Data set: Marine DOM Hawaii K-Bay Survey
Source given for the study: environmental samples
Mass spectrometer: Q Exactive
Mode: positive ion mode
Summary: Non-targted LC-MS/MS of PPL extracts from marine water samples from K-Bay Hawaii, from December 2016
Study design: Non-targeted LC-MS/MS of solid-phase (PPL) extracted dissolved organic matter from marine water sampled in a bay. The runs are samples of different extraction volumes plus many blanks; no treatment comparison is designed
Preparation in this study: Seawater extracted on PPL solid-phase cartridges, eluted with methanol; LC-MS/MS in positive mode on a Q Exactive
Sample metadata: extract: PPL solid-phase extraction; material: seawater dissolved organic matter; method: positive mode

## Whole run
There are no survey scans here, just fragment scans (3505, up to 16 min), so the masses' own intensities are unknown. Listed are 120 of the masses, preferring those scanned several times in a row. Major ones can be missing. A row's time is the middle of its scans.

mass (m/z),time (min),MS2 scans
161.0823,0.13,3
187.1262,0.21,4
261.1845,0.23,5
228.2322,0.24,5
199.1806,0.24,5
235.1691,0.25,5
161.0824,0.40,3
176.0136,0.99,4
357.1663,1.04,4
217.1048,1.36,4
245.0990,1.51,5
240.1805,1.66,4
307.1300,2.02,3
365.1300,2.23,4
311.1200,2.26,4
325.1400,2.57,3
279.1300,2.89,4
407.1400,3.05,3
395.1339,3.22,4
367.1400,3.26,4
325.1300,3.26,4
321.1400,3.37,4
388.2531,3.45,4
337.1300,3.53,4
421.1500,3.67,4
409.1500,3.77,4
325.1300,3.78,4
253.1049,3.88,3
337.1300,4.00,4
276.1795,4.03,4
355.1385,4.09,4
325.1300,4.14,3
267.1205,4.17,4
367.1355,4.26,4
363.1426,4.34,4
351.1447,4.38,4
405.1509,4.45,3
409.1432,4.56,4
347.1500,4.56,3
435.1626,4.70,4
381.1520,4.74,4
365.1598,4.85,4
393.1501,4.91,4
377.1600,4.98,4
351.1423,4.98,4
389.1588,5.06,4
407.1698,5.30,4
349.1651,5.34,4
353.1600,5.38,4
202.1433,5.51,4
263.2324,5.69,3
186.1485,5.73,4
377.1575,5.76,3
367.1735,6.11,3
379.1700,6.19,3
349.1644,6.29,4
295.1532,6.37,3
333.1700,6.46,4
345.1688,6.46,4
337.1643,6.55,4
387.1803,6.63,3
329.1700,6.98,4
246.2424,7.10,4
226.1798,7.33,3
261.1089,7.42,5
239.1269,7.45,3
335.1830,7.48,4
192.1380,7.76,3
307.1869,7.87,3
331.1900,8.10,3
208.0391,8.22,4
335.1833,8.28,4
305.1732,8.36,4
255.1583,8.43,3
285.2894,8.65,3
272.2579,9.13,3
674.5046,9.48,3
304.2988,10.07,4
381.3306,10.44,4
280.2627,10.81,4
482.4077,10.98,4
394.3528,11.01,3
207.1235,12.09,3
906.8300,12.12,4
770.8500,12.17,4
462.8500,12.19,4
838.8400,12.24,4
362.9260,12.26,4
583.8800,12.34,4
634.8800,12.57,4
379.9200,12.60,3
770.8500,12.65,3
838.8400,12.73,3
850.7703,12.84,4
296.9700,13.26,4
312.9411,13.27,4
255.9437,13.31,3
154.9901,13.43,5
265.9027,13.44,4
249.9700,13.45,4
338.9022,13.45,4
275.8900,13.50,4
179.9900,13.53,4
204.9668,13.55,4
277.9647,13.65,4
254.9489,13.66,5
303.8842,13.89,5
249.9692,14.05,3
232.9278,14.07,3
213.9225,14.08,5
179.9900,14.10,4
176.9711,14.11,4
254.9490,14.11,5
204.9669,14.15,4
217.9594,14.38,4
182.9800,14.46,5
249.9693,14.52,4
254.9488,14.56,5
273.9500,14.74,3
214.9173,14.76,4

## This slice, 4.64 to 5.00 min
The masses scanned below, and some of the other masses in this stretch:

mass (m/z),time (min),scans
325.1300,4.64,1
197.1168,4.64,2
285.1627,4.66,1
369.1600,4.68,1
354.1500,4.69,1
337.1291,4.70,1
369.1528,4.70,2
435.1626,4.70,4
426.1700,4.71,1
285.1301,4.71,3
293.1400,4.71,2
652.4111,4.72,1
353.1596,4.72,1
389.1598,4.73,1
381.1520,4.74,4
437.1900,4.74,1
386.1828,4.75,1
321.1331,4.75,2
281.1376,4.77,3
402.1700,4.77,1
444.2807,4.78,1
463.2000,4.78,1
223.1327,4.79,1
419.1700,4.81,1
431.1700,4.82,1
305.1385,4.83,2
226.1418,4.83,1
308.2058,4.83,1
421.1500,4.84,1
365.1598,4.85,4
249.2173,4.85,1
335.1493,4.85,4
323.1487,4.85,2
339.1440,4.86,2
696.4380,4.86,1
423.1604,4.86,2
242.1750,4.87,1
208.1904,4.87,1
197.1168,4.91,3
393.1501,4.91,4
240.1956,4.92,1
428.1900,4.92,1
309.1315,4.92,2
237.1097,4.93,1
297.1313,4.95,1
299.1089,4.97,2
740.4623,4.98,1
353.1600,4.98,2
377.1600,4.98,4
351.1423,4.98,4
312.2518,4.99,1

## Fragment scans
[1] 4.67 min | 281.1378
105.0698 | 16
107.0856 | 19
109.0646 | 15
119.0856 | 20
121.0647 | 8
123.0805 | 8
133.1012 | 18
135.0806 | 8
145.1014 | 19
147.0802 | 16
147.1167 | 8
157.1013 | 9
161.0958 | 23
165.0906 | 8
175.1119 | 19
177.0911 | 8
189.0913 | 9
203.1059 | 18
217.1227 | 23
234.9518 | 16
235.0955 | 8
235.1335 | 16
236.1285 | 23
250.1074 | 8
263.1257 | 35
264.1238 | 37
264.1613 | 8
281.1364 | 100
Reads as calcium adduct ion (CaC12H23N3O2+).

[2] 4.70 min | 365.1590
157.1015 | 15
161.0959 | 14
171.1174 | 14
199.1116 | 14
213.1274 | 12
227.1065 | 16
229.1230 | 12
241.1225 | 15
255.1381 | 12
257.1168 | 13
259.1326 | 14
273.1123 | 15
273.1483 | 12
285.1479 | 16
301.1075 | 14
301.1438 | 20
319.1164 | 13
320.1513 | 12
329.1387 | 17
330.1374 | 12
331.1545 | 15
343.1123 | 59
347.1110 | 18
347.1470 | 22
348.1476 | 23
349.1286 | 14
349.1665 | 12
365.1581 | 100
C19H25O7+; most likely C19H24O7 as [M+H]+. No structure assigned.
Peak assignments: 365.1581 = precursor; 349.1286 = C18H21O7+; 347.1470 = C19H23O6+; 329.1387 = C19H21O5+; 319.1164 = C17H19O6+; 301.1438 = C18H21O4+; 301.1075 = C17H17O5+; 285.1479 = C18H21O3+; 273.1483 = C17H21O3+; 273.1123 = C16H17O4+; 259.1326 = C16H19O3+; 257.1168 = C16H17O3+; 255.1381 = C17H19O2+; 241.1225 = C16H17O2+; 229.1230 = C15H17O2+; 227.1065 = C15H15O2+; 213.1274 = C15H17O+; 199.1116 = C14H15O+; 171.1174 = C13H15+; 161.0959 = C11H13O+; 157.1015 = C12H13+

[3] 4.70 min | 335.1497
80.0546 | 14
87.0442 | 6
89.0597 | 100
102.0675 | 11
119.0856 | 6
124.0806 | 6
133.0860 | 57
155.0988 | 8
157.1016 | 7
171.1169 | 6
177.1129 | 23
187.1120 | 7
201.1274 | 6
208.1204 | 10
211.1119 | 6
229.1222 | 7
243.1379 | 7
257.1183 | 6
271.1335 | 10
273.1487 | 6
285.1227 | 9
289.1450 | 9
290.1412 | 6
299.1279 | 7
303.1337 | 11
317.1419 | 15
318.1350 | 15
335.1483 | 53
C18H23O6+; most likely C18H22O6 as [M+H]+. No structure assigned. A better scan would help confirm this.
Peak assignments: 335.1483 = precursor; 299.1279 = C18H19O4+; 289.1450 = C17H21O4+; 273.1487 = C17H21O3+; 271.1335 = C17H19O3+; 257.1183 = C16H17O3+; 243.1379 = C16H19O2+; 229.1222 = C15H17O2+; 211.1119 = C15H15O+; 201.1274 = C14H17O+; 187.1120 = C13H15O+; 177.1129 = C8H17O4+; 171.1169 = C13H15+; 157.1016 = C12H13+; 133.0860 = C6H13O3+; 119.0856 = C9H11+; 89.0597 = C4H9O2+; 87.0442 = C4H7O2+

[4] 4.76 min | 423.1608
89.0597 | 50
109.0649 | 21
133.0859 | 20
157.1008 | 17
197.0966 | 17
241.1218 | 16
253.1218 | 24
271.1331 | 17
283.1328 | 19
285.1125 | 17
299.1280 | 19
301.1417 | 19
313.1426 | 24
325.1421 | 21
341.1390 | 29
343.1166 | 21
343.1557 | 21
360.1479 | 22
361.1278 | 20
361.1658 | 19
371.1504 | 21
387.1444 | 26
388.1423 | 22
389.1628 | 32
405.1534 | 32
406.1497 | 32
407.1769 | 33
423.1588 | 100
Low-mass fragments fit 157.1008 C12H13+, 89.0597 C4H9O2+. Possible markers: 89.0597 (polyethylene glycol unit). Formula: undetermined. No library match.

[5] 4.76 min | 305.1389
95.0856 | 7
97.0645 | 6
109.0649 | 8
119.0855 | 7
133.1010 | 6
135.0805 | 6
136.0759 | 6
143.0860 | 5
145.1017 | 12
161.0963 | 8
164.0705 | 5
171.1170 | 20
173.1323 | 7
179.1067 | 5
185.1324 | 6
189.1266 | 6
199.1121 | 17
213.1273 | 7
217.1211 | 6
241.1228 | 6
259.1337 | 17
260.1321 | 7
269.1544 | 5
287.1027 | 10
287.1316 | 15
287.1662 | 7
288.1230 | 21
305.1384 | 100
Ion formula probably C17H21O5+.
Peak assignments: 305.1384 = precursor; 259.1337 = C16H19O3+; 241.1228 = C16H17O2+; 217.1211 = C14H17O2+; 213.1273 = C15H17O+; 199.1121 = C14H15O+; 189.1266 = C13H17O+; 185.1324 = C14H17+; 179.1067 = C11H15O2+; 173.1323 = C13H17+; 171.1170 = C13H15+; 161.0963 = C11H13O+; 145.1017 = C11H13+; 143.0860 = C11H11+; 135.0805 = C9H11O+; 133.1010 = C10H13+; 119.0855 = C9H11+; 109.0649 = C7H9O+; 97.0645 = C6H9O+; 95.0856 = C7H11+

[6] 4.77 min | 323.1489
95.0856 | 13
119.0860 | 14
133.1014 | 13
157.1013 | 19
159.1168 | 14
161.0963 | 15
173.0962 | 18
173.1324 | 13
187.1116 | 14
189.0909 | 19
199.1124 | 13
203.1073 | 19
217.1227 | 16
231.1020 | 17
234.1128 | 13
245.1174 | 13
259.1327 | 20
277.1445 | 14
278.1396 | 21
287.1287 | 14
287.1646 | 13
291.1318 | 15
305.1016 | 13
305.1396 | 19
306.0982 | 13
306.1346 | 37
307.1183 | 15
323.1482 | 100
Reads as calcium adduct ion (CaC14H28O4Na+).

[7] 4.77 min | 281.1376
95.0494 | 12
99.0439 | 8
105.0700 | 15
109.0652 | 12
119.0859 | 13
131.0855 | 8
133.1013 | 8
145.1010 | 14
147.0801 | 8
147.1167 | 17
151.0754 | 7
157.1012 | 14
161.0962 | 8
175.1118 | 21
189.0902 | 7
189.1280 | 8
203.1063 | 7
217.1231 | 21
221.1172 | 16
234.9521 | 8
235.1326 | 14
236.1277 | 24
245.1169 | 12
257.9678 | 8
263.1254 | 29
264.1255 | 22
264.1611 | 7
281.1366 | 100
C15H21O5+; most likely C15H20O5 as [M+H]+. No structure assigned.
Peak assignments: 281.1366 = precursor; 245.1169 = C15H17O3+; 235.1326 = C14H19O3+; 221.1172 = C13H17O3+; 217.1231 = C14H17O2+; 203.1063 = C13H15O2+; 189.1280 = C13H17O+; 189.0902 = C12H13O2+; 175.1118 = C12H15O+; 161.0962 = C11H13O+; 157.1012 = C12H13+; 151.0754 = C9H11O2+; 147.1167 = C11H15+; 147.0801 = C10H11O+; 145.1010 = C11H13+; 133.1013 = C10H13+; 131.0855 = C10H11+; 119.0859 = C9H11+; 109.0652 = C7H9O+; 105.0700 = C8H9+; 99.0439 = C5H7O2+; 95.0494 = C6H7O+

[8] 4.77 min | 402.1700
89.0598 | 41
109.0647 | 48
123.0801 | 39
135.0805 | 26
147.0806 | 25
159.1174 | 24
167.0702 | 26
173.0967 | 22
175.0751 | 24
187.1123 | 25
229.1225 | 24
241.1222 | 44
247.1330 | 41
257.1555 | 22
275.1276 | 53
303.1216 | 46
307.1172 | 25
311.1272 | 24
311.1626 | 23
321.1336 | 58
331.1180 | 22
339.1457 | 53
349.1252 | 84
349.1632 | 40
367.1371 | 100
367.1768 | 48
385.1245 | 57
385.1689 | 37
Low-mass fragments fit 159.1174 C12H15+, 89.0598 C4H9O2+. Possible markers: 89.0598 (polyethylene glycol unit). Formula: undetermined. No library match.

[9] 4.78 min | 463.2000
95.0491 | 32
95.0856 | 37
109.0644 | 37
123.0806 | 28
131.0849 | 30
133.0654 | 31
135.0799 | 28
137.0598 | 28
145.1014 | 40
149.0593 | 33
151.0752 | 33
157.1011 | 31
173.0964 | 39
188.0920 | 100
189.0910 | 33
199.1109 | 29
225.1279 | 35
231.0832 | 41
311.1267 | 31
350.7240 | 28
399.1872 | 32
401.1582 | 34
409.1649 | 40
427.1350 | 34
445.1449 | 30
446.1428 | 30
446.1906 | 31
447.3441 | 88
Low-mass fragments fit 157.1011 C12H13+, 145.1014 C11H13+, 95.0856 C7H11+. Formula: undetermined. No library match.

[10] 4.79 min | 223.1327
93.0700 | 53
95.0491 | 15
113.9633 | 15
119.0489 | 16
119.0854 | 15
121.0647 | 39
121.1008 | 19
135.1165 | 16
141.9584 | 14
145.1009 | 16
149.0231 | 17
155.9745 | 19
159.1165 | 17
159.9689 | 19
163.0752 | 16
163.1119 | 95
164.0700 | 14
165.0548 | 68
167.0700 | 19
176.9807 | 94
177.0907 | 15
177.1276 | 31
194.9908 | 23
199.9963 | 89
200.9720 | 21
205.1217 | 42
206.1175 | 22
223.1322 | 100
C13H19O3+; most likely C13H18O3 as [M+H]+. No structure assigned.
Peak assignments: 223.1322 = precursor; 205.1217 = C13H17O2+; 177.1276 = C12H17O+; 177.0907 = C11H13O2+; 167.0700 = C9H11O3+; 165.0548 = C9H9O3+; 163.1119 = C11H15O+; 163.0752 = C10H11O2+; 159.1165 = C12H15+; 145.1009 = C11H13+; 135.1165 = C10H15+; 121.1008 = C9H13+; 121.0647 = C8H9O+; 119.0854 = C9H11+; 119.0489 = C8H7O+; 95.0491 = C6H7O+; 93.0700 = C7H9+

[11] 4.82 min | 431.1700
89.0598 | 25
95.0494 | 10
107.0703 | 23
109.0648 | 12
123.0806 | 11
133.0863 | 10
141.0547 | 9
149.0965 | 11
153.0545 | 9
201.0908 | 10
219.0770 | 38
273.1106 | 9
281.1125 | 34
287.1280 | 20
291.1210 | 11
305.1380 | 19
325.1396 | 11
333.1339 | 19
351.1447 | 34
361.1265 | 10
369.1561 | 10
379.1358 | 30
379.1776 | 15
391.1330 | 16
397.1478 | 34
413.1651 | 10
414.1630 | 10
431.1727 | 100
Low-mass fragments fit 107.0703 C4H11O3+, 89.0598 C4H9O2+. Possible markers: 89.0598 (polyethylene glycol unit). Formula: undetermined. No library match.

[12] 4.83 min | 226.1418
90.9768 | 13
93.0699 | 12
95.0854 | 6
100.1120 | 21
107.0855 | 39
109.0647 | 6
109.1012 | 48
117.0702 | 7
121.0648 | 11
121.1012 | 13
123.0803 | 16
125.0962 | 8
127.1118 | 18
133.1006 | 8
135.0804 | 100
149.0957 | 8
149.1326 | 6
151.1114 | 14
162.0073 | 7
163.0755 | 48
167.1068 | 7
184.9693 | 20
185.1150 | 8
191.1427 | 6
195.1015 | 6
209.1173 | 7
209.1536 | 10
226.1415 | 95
Low-mass fragments fit 133.1006 C10H13+, 107.0855 C8H11+, 100.1120 C6H14N+, 95.0854 C7H11+. Formula: undetermined. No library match.

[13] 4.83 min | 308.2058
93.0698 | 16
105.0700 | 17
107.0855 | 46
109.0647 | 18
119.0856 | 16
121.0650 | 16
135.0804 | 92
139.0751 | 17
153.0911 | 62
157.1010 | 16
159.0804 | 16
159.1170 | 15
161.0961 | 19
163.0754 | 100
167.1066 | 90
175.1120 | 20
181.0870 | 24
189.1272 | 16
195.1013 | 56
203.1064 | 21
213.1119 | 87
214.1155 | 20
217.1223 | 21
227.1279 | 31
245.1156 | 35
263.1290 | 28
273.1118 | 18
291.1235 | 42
Low-mass fragments fit 159.1170 C12H15+, 119.0856 C9H11+, 107.0855 C8H11+, 105.0700 C8H9+, 93.0698 C7H9+. Candidate ion formulas, none certain: C14H30NO6+ 0.20. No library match.

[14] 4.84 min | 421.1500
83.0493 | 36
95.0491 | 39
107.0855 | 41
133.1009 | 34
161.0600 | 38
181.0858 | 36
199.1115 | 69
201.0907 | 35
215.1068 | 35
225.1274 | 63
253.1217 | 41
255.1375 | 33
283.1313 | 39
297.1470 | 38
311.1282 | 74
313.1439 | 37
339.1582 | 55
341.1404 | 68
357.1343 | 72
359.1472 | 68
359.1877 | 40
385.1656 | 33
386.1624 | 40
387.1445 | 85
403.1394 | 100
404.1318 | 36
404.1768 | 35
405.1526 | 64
Ion formula probably C21H25O9+.
Peak assignments: 403.1394 = C21H23O8+; 359.1472 = C20H23O6+; 357.1343 = C20H21O6+; 341.1404 = C20H21O5+; 313.1439 = C19H21O4+; 311.1282 = C19H19O4+; 297.1470 = C19H21O3+; 283.1313 = C18H19O3+; 255.1375 = C17H19O2+; 253.1217 = C17H17O2+; 225.1274 = C16H17O+; 215.1068 = C14H15O2+; 201.0907 = C13H13O2+; 199.1115 = C14H15O+; 181.0858 = C10H13O3+; 161.0600 = C10H9O2+; 133.1009 = C10H13+; 107.0855 = C8H11+; 95.0491 = C6H7O+; 83.0493 = C5H7O+

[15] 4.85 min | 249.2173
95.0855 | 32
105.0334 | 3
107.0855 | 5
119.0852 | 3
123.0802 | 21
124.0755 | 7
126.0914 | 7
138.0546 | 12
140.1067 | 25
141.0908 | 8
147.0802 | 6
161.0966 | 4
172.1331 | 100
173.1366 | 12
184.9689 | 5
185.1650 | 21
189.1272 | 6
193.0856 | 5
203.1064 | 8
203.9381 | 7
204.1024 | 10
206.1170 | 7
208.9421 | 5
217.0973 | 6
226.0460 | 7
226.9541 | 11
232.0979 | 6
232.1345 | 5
Candidate ion formulas, none certain: C12H29N2O3+ 0.11. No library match.

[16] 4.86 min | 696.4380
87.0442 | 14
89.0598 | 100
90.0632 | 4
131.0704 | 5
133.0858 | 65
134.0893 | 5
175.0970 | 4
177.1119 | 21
[M+NH4]+ of C30H62O16, probably HO-PEG15-OH, OCCOCCOCCOCCOCCOCCOCCOCCOCCOCCOCCOCCOCCOCCOCCO. Likely class: Organooxygen compounds.
Candidates for C30H62O16 [M+NH4]+, with the chance of each: HO-PEG15-OH, OCCOCCOCCOCCOCCOCCOCCOCCOCCOCCOCCOCCOCCOCCOCCO 0.89; not listed 0.11
Peak assignments: 177.1119 = C8H17O4+ (*CCOCCOCCOCCO); 175.0970 = C8H15O4+; 133.0858 = C6H13O3+ (*CCOCCOCCO); 131.0704 = C6H11O3+; 89.0598 = C4H9O2+ (*CCOCCO); 87.0442 = C4H7O2+

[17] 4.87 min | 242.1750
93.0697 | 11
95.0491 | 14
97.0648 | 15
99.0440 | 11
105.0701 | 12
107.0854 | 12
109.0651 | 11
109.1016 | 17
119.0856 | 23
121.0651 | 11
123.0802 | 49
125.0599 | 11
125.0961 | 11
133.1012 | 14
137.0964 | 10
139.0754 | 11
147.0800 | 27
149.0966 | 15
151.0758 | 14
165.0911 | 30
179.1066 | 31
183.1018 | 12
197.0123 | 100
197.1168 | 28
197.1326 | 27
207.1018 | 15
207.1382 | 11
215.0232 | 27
Ion formula probably C13H24NO3+.
Peak assignments: 207.1382 = C13H19O2+; 197.1168 = C11H17O3+; 183.1018 = C10H15O3+; 179.1066 = C11H15O2+; 165.0911 = C10H13O2+; 149.0966 = C10H13O+; 147.0800 = C10H11O+; 139.0754 = C8H11O2+; 137.0964 = C9H13O+; 133.1012 = C10H13+; 125.0961 = C8H13O+; 125.0599 = C7H9O2+; 123.0802 = C8H11O+; 121.0651 = C8H9O+; 119.0856 = C9H11+; 109.1016 = C8H13+; 109.0651 = C7H9O+; 107.0854 = C8H11+; 105.0701 = C8H9+; 99.0440 = C5H7O2+; 97.0648 = C6H9O+; 95.0491 = C6H7O+; 93.0697 = C7H9+

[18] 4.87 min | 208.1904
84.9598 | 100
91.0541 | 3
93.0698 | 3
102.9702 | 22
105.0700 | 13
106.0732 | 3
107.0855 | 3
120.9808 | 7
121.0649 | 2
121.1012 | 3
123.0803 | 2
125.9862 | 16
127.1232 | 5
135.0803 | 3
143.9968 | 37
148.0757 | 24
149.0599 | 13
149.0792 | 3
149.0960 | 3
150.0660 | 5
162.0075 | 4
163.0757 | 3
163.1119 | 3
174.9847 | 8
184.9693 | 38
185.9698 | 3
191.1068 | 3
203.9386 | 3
Likely inorganic or metal-containing ion. A better scan would help confirm this.

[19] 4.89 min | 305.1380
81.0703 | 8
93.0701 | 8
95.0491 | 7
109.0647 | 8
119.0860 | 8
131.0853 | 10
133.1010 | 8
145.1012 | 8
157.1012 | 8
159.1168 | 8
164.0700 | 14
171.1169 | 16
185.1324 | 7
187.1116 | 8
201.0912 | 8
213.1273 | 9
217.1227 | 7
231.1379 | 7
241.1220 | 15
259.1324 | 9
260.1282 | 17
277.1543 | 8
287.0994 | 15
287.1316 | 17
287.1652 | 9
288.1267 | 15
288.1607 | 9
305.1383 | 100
Composition C17H21O5+; not identified further.
Peak assignments: 305.1383 = precursor; 259.1324 = C16H19O3+; 241.1220 = C16H17O2+; 231.1379 = C15H19O2+; 217.1227 = C14H17O2+; 213.1273 = C15H17O+; 201.0912 = C13H13O2+; 187.1116 = C13H15O+; 185.1324 = C14H17+; 171.1169 = C13H15+; 159.1168 = C12H15+; 157.1012 = C12H13+; 145.1012 = C11H13+; 133.1010 = C10H13+; 131.0853 = C10H11+; 119.0860 = C9H11+; 109.0647 = C7H9O+; 95.0491 = C6H7O+; 93.0701 = C7H9+; 81.0703 = C6H9+

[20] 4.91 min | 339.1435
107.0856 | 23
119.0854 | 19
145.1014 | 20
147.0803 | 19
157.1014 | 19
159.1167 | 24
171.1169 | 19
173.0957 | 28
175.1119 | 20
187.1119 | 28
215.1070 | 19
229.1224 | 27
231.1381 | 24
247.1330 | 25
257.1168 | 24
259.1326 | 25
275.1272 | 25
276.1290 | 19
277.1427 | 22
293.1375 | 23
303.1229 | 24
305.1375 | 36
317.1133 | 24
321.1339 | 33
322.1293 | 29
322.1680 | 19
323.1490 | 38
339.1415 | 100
C17H23O7+; most likely C17H22O7 as [M+H]+. No structure assigned.
Peak assignments: 339.1415 = precursor; 321.1339 = C17H21O6+; 303.1229 = C17H19O5+; 293.1375 = C16H21O5+; 277.1427 = C16H21O4+; 275.1272 = C16H19O4+; 259.1326 = C16H19O3+; 257.1168 = C16H17O3+; 247.1330 = C15H19O3+; 231.1381 = C15H19O2+; 229.1224 = C15H17O2+; 215.1070 = C14H15O2+; 187.1119 = C13H15O+; 175.1119 = C12H15O+; 173.0957 = C12H13O+; 171.1169 = C13H15+; 159.1167 = C12H15+; 157.1014 = C12H13+; 147.0803 = C10H11O+; 145.1014 = C11H13+; 119.0854 = C9H11+; 107.0856 = C8H11+

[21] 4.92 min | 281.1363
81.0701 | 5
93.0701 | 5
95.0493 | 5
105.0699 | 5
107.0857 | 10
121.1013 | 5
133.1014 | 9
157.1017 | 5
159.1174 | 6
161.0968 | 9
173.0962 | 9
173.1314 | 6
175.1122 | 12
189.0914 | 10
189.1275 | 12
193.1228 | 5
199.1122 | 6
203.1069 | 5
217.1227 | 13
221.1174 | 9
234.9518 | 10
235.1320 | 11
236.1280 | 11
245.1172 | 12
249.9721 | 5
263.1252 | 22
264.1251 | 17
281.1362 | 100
Ion formula probably C15H21O5+.
Peak assignments: 281.1362 = precursor; 245.1172 = C15H17O3+; 235.1320 = C14H19O3+; 221.1174 = C13H17O3+; 217.1227 = C14H17O2+; 203.1069 = C13H15O2+; 199.1122 = C14H15O+; 193.1228 = C12H17O2+; 189.1275 = C13H17O+; 189.0914 = C12H13O2+; 175.1122 = C12H15O+; 173.1314 = C13H17+; 173.0962 = C12H13O+; 161.0968 = C11H13O+; 159.1174 = C12H15+; 157.1017 = C12H13+; 133.1014 = C10H13+; 121.1013 = C9H13+; 107.0857 = C8H11+; 105.0699 = C8H9+; 95.0493 = C6H7O+; 93.0701 = C7H9+; 81.0701 = C6H9+

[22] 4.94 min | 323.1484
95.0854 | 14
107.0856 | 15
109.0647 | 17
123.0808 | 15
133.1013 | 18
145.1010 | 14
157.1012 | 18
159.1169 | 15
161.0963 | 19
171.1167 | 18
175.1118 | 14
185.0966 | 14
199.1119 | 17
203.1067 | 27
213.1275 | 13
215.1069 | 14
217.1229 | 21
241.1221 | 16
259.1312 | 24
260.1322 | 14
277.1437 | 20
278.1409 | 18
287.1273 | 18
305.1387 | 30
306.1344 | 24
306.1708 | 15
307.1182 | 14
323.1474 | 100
Reads as calcium adduct ion (CaC14H28O4Na+).

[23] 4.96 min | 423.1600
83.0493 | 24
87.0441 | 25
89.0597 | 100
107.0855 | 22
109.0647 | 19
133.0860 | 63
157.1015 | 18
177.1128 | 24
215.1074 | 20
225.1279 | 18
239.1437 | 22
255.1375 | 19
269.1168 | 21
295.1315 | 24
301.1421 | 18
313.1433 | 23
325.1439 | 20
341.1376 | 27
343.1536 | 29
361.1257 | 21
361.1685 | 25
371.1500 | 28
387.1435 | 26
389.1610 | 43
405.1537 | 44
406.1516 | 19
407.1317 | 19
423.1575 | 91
Low-mass fragments fit 157.1015 C12H13+, 107.0855 C8H11+, 89.0597 C4H9O2+, 87.0441 C4H7O2+. Possible markers: 89.0597 (polyethylene glycol unit). Formula: undetermined. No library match.

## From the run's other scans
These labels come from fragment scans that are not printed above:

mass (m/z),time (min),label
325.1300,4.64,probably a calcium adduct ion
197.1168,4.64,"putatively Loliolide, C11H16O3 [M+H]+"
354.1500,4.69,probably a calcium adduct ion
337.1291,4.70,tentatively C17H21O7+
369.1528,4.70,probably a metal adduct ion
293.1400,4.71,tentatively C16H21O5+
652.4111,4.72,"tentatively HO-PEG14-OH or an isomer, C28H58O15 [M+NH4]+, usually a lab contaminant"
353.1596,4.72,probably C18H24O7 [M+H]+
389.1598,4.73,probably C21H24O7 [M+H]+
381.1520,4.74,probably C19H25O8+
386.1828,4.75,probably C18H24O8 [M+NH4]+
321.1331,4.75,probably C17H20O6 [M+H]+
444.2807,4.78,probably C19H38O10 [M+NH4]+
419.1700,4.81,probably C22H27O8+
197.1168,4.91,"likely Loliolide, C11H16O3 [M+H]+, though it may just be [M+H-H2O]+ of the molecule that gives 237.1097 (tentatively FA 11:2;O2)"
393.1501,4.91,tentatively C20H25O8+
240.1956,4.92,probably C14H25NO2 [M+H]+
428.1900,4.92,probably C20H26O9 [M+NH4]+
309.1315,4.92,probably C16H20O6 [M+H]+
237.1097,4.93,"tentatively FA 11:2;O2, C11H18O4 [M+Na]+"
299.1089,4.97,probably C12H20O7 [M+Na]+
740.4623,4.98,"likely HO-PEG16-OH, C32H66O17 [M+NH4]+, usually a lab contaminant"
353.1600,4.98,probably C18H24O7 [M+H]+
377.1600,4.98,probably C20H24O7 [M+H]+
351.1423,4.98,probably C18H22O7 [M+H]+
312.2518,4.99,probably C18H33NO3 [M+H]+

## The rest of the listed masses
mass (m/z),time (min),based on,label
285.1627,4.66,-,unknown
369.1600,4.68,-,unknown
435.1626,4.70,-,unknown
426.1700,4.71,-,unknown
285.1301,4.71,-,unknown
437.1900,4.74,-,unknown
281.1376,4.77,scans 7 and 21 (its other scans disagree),probably C15H20O5 [M+H]+
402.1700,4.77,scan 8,unknown
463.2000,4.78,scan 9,unknown
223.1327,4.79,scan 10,probably C13H18O3 [M+H]+
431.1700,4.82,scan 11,unknown
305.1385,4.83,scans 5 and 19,tentatively C17H21O5+
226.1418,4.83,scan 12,unknown
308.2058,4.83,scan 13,unknown
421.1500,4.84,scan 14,tentatively C21H25O9+
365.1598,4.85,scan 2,probably C19H24O7 [M+H]+
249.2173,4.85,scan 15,unknown
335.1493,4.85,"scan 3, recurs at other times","probably C18H22O6 [M+H]+ (perhaps background, or a peak's tail)"
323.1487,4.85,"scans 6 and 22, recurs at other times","probably a calcium adduct ion (perhaps background, or a peak's tail)"
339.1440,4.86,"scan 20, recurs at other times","probably C17H22O7 [M+H]+ (perhaps background, or a peak's tail)"
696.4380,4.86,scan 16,"likely HO-PEG15-OH, C30H62O16 [M+NH4]+, usually a lab contaminant"
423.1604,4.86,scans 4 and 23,unknown
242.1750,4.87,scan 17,tentatively C13H24NO3+
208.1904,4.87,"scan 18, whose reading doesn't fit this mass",unknown
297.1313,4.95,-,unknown